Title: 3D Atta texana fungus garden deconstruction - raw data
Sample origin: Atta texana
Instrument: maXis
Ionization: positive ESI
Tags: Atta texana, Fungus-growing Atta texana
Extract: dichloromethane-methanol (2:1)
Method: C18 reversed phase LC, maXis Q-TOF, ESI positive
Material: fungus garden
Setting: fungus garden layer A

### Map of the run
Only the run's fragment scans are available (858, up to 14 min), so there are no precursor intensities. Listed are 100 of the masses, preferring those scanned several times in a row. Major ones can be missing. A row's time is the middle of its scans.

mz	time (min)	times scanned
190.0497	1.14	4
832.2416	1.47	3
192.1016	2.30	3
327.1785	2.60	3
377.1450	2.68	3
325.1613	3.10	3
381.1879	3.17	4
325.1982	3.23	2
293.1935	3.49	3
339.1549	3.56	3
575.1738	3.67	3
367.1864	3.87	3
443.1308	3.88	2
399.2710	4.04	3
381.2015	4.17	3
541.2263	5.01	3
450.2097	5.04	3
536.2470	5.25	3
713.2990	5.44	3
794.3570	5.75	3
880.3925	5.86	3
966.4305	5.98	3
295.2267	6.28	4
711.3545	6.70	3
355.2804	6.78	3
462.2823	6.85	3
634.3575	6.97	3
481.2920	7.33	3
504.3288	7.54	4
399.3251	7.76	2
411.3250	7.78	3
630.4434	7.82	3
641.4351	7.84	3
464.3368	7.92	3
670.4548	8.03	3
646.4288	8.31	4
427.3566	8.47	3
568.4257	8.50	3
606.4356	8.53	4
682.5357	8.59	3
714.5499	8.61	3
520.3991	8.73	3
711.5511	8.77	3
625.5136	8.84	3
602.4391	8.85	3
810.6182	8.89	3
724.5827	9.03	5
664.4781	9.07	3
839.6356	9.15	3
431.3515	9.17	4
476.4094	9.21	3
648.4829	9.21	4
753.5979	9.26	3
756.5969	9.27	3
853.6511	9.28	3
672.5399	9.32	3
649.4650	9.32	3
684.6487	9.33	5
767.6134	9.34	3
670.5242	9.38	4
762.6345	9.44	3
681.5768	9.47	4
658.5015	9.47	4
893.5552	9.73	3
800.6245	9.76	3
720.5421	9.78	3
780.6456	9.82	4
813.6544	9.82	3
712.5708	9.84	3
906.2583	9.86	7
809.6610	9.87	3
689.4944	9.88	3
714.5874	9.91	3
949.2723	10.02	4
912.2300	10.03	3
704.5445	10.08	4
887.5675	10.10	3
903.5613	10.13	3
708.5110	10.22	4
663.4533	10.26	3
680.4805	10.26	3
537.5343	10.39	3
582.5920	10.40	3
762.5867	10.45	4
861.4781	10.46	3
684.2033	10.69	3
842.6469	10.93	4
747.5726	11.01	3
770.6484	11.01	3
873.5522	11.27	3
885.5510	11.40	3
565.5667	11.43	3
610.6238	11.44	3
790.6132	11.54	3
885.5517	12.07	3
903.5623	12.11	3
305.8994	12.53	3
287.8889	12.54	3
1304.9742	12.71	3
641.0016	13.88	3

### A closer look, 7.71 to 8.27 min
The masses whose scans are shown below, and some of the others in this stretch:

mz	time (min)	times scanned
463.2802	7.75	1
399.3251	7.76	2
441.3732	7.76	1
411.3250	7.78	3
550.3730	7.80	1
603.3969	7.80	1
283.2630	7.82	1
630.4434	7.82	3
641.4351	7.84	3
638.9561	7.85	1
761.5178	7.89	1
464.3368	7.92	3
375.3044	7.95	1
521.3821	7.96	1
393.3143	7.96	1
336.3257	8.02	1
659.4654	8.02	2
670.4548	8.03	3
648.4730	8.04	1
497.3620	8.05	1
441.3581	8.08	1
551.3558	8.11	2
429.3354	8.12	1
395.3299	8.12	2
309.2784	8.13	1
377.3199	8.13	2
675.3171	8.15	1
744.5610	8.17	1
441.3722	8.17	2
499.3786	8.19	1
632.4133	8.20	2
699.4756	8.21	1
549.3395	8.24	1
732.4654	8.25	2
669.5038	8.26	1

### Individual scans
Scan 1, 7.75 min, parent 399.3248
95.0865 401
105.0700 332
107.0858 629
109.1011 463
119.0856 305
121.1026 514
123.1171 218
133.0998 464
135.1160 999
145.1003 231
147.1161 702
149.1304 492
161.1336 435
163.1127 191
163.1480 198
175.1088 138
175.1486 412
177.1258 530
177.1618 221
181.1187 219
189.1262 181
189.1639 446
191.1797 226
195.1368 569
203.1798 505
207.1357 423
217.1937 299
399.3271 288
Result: Ion formula probably C27H43O2+.
Peak assignments: m/z 105.0700 C8H9+; m/z 107.0858 C8H11+; m/z 109.1011 C8H13+; m/z 119.0856 C9H11+; m/z 123.1171 C9H15+; m/z 135.1160 C10H15+; m/z 145.1003 C11H13+; m/z 147.1161 C11H15+; m/z 163.1480 C12H19+; m/z 175.1486 C13H19+; m/z 189.1639 C14H21+; m/z 191.1797 C14H23+; m/z 195.1368 C12H19O2+; m/z 203.1798 C15H23+; m/z 399.3271 C27H43O2+ precursor

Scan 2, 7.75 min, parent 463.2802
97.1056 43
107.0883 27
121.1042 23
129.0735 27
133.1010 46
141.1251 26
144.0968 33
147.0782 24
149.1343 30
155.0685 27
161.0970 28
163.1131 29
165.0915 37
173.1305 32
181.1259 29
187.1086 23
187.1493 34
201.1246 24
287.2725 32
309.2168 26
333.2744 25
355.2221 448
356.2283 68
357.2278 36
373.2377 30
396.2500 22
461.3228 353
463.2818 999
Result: Ion formula probably C28H40NaO4+. This scan alone may not settle the call.

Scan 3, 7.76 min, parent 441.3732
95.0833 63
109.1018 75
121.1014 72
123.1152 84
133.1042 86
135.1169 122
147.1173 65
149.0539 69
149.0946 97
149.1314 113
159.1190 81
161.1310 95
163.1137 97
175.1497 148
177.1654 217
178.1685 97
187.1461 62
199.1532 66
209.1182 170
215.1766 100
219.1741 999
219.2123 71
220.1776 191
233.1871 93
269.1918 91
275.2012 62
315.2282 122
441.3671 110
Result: The ion is C30H49O2+. This scan alone may not settle the call.
Peak assignments: m/z 109.1018 C8H13+; m/z 121.1014 C9H13+; m/z 135.1169 C10H15+; m/z 147.1173 C11H15+; m/z 149.1314 C11H17+; m/z 219.1741 C15H23O+; m/z 275.2012 C18H27O2+; m/z 441.3671 C30H49O2+ precursor
Candidates for C30H48O2 [M+H]+, with the chance of each: allobetulone, CC1(C)CCC23CCC4(C)C(CCC5C6(C)CCC(=O)C(C)(C)C6CCC54C)C2C1OC3 0.07; Betulinaldehyde, C=C(C)C1CCC2(C=O)CCC3(C)C(CCC4C5(C)CCC(O)C(C)(C)C5CCC43C)C12 0.04; CC1(C)CCC23CCC4(C)C(CCC5C6(C)C(=O)CCC(C)(C)C6CCC54C)C2C1OC3 0.03; C=C(C=O)C1CCC2(C)CCC3(C)C(CCC4C5(C)CCC(O)C(C)(C)C5CCC43C)C12 0.03; none of these 0.83

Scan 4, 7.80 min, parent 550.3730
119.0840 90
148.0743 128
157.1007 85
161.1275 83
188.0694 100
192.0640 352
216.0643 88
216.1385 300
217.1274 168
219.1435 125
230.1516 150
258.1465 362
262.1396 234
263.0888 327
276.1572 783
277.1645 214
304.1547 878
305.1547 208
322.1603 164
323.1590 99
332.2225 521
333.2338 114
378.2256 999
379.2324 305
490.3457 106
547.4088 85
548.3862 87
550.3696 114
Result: Ion formula probably C31H52NO7+. This scan alone may not settle the call.
Peak assignments: m/z 157.1007 C12H13+; m/z 216.0643 C12H10NO3+; m/z 216.1385 C14H18NO+; m/z 277.1645 C13H25O6+; m/z 304.1547 C17H22NO4+; m/z 332.2225 C20H30NO3+; m/z 378.2256 C21H32NO5+; m/z 550.3696 C31H52NO7+ precursor

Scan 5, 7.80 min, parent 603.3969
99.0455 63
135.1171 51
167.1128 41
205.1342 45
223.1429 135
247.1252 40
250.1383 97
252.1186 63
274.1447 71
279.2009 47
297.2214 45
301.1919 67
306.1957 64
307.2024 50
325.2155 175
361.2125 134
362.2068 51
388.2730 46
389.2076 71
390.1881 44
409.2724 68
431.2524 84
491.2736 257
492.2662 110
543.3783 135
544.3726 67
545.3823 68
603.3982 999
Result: Ion C32H56N2NaO7+, likely [M+Na]+ of C32H56N2O7; structure open. This scan alone may not settle the call.
Peak assignments: m/z 135.1171 C10H15+; m/z 205.1342 C12H17N2O+; m/z 223.1429 C12H19N2O2+; m/z 247.1252 C8H20N2NaO5+; m/z 274.1447 C16H20NO3+; m/z 297.2214 C21H29O+; m/z 325.2155 C22H29O2+; m/z 361.2125 C20H29N2O4+; m/z 388.2730 C23H36N2O3+•; m/z 390.1881 C19H29NNaO6+; m/z 409.2724 C25H38NaO3+; m/z 431.2524 C22H36N2NaO5+; m/z 491.2736 C24H40N2NaO7+; m/z 544.3726 C31H53NaO6+•; m/z 545.3823 C31H54NaO6+ (loss of CH2N2O); m/z 603.3982 C32H56N2NaO7+ precursor

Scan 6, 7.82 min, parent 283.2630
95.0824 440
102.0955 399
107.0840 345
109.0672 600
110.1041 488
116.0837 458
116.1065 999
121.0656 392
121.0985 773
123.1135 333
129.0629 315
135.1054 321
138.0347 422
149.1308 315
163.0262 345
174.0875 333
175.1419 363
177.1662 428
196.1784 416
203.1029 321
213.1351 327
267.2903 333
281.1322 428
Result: The ion is C18H35O2+. This scan alone may not settle the call. Some main peaks are unassigned, so the spectrum may be mixed.

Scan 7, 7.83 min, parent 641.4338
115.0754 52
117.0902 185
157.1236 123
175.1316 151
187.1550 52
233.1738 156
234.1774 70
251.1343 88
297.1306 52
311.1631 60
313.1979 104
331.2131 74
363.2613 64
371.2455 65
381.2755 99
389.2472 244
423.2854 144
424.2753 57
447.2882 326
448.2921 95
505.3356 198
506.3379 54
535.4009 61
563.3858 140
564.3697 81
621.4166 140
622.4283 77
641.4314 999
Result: Losses from the precursor: C6H6 to 563.3858. Fragments with one fitting formula: 115.0754 C6H11O2+. No confident formula. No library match.

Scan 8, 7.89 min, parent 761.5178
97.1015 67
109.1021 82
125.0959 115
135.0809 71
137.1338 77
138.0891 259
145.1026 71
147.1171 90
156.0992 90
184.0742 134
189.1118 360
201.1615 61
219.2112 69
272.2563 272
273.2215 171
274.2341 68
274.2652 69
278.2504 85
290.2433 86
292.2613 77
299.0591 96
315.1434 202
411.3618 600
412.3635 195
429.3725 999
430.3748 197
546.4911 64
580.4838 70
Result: Fragments with one fitting formula: 147.1171 C11H15+, 135.0809 C9H11O+, 97.1015 C7H13+. No confident formula. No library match.

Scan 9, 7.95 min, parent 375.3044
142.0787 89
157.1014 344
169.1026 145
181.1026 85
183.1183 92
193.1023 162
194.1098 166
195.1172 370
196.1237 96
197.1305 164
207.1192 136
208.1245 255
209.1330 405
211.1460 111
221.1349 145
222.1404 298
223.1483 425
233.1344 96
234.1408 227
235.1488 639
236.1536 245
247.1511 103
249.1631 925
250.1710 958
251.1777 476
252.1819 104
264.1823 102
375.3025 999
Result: Ion formula probably C28H39+. This scan alone may not settle the call.
Peak assignments: m/z 157.1014 C12H13+; m/z 194.1098 C15H14+•; m/z 195.1172 C15H15+; m/z 196.1237 C15H16+•; m/z 208.1245 C16H16+•; m/z 209.1330 C16H17+; m/z 222.1404 C17H18+•; m/z 223.1483 C17H19+; m/z 234.1408 C18H18+•; m/z 235.1488 C18H19+; m/z 249.1631 C19H21+; m/z 250.1710 C19H22+•; m/z 375.3025 C28H39+ precursor

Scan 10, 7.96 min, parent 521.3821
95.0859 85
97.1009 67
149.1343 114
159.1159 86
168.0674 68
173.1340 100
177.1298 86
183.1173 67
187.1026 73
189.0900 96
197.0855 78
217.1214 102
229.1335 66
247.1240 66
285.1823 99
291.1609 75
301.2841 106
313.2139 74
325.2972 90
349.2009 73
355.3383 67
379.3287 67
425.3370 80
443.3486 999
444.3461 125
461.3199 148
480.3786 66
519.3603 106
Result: The ion is C31H53O6+. This scan alone may not settle the call.

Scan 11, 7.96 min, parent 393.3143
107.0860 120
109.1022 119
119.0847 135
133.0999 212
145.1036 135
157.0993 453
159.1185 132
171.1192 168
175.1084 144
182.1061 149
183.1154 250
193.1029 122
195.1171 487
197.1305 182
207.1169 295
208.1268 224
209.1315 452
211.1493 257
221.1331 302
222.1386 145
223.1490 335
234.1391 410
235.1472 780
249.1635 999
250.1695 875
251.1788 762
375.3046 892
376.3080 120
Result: Ion formula probably C28H41O+.
Peak assignments: m/z 107.0860 C8H11+; m/z 119.0847 C9H11+; m/z 195.1171 C15H15+; m/z 207.1169 C16H15+; m/z 209.1315 C16H17+; m/z 221.1331 C17H17+; m/z 223.1490 C17H19+; m/z 234.1391 C18H18+•; m/z 235.1472 C18H19+; m/z 249.1635 C19H21+; m/z 251.1788 C19H23+; m/z 375.3046 C28H39+ (loss of H2O)

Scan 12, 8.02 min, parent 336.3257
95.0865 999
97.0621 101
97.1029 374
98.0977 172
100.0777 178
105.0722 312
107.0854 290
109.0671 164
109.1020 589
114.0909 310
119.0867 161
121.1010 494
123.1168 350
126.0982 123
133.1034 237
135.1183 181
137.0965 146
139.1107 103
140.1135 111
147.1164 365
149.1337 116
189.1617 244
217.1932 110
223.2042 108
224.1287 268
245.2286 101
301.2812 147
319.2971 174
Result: The ion is C22H42NO+. This scan alone may not settle the call.

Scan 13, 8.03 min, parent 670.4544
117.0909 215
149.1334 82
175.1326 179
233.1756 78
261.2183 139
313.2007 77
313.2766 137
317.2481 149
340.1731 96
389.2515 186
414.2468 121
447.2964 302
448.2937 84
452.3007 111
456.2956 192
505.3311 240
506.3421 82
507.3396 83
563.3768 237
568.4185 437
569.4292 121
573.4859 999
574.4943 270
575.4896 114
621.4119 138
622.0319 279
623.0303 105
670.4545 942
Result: Fragments with one fitting formula: 117.0909 C6H13O2+. No confident formula. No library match.

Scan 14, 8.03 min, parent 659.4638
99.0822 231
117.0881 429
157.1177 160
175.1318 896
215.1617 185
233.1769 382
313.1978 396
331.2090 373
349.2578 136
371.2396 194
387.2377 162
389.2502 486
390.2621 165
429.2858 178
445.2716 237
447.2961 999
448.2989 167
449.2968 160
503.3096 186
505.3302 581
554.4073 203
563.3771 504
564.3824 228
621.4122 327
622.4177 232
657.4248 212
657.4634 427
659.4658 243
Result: No confident formula. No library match.

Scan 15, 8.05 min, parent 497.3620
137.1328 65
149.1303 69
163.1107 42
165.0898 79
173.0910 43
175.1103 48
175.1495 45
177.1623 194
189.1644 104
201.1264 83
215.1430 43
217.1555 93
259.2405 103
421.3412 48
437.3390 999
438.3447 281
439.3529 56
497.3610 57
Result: Ion formula probably C32H49O4+. This scan alone may not settle the call.
Peak assignments: m/z 137.1328 C10H17+; m/z 163.1107 C11H15O+; m/z 189.1644 C14H21+; m/z 201.1264 C14H17O+; m/z 215.1430 C15H19O+; m/z 259.2405 C19H31+; m/z 437.3390 C30H45O2+ (loss of C2H4O2); m/z 497.3610 C32H49O4+ precursor

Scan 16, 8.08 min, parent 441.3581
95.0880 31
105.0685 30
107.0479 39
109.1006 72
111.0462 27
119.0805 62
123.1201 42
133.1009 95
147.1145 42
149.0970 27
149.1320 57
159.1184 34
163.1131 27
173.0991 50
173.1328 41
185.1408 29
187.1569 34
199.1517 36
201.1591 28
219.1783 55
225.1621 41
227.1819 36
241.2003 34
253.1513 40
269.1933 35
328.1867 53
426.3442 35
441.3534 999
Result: Fragments with one fitting formula: 173.1328 C13H17+, 149.1320 C11H17+, 133.1009 C10H13+, 109.1006 C8H13+. No confident formula. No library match.

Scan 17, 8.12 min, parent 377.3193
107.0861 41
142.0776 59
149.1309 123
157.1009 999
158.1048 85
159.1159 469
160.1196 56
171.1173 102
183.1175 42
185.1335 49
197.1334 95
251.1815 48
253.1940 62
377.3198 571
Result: Ion formula probably C28H41+.
Peak assignments: m/z 107.0861 C8H11+; m/z 157.1009 C12H13+; m/z 159.1159 C12H15+; m/z 171.1173 C13H15+; m/z 183.1175 C14H15+; m/z 253.1940 C19H25+; m/z 377.3198 C28H41+ precursor

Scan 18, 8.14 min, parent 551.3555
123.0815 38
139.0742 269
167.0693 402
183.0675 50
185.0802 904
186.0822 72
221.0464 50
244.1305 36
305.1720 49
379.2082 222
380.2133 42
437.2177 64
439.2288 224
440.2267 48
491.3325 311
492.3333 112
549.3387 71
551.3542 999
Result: Ion C29H52NaO8+, likely [M+Na]+ of C29H52O8; structure open.
Peak assignments: m/z 167.0693 C9H11O3+; m/z 185.0802 C9H13O4+; m/z 305.1720 C16H26NaO4+; m/z 379.2082 C19H32NaO6+; m/z 439.2288 C21H36NaO8+; m/z 491.3325 C27H48NaO6+ (loss of C2H4O2); m/z 551.3542 C29H52NaO8+ precursor

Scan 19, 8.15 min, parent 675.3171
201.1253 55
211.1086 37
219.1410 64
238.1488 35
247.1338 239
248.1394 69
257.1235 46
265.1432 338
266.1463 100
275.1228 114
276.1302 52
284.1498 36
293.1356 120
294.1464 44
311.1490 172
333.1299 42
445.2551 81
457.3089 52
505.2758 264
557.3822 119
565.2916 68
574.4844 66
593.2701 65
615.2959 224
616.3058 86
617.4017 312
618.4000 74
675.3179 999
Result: Ion formula probably C40H43N4O6+. This scan alone may not settle the call.
Peak assignments: m/z 201.1253 C12H15N3+•; m/z 211.1086 C10H15N2O3+; m/z 247.1338 C15H19O3+; m/z 257.1235 C10H17N4O4+; m/z 275.1228 C11H19N2O6+; m/z 284.1498 C14H22NO5+; m/z 293.1356 C14H19N3O4+•; m/z 333.1299 C16H19N3O5+•; m/z 445.2551 C24H35N3O5+•; m/z 565.2916 C37H41O5+; m/z 615.2959 C38H39N4O4+ (loss of C2H4O2); m/z 675.3179 C40H43N4O6+ precursor

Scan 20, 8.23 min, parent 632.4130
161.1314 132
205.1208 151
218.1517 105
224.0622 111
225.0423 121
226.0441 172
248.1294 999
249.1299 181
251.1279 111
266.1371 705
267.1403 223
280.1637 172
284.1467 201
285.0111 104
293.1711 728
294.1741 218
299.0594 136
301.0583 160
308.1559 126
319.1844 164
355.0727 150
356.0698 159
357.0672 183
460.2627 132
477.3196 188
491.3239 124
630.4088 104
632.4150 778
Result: Ion formula probably C36H58NO8+. This scan alone may not settle the call.

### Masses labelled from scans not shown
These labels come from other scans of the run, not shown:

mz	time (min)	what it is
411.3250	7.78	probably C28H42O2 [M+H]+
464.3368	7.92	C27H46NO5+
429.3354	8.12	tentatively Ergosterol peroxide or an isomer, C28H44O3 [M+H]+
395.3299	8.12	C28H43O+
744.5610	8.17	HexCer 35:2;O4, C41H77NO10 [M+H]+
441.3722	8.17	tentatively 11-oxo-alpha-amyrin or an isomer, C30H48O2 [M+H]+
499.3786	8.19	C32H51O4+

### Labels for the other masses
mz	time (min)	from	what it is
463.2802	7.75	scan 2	tentatively C28H40NaO4+
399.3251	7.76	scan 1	tentatively C27H43O2+
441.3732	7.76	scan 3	probably C30H49O2+
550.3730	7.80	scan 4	tentatively C31H52NO7+
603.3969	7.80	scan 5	probably C32H56N2O7 [M+Na]+
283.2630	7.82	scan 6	probably C18H35O2+ (the spectrum may be mixed)
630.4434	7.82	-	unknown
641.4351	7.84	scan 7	unknown
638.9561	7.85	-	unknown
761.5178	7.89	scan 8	unknown
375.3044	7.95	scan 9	tentatively C28H39+
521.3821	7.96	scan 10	probably C31H53O6+
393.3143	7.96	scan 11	tentatively C28H41O+
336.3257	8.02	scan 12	probably C22H42NO+
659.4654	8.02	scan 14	unknown
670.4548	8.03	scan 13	unknown
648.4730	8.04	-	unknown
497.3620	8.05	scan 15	tentatively C32H49O4+
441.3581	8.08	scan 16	unknown
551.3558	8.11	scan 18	probably C29H52O8 [M+Na]+
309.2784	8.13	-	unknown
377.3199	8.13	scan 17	tentatively C28H41+
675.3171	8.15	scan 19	tentatively C40H43N4O6+
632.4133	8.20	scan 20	tentatively C36H58NO8+
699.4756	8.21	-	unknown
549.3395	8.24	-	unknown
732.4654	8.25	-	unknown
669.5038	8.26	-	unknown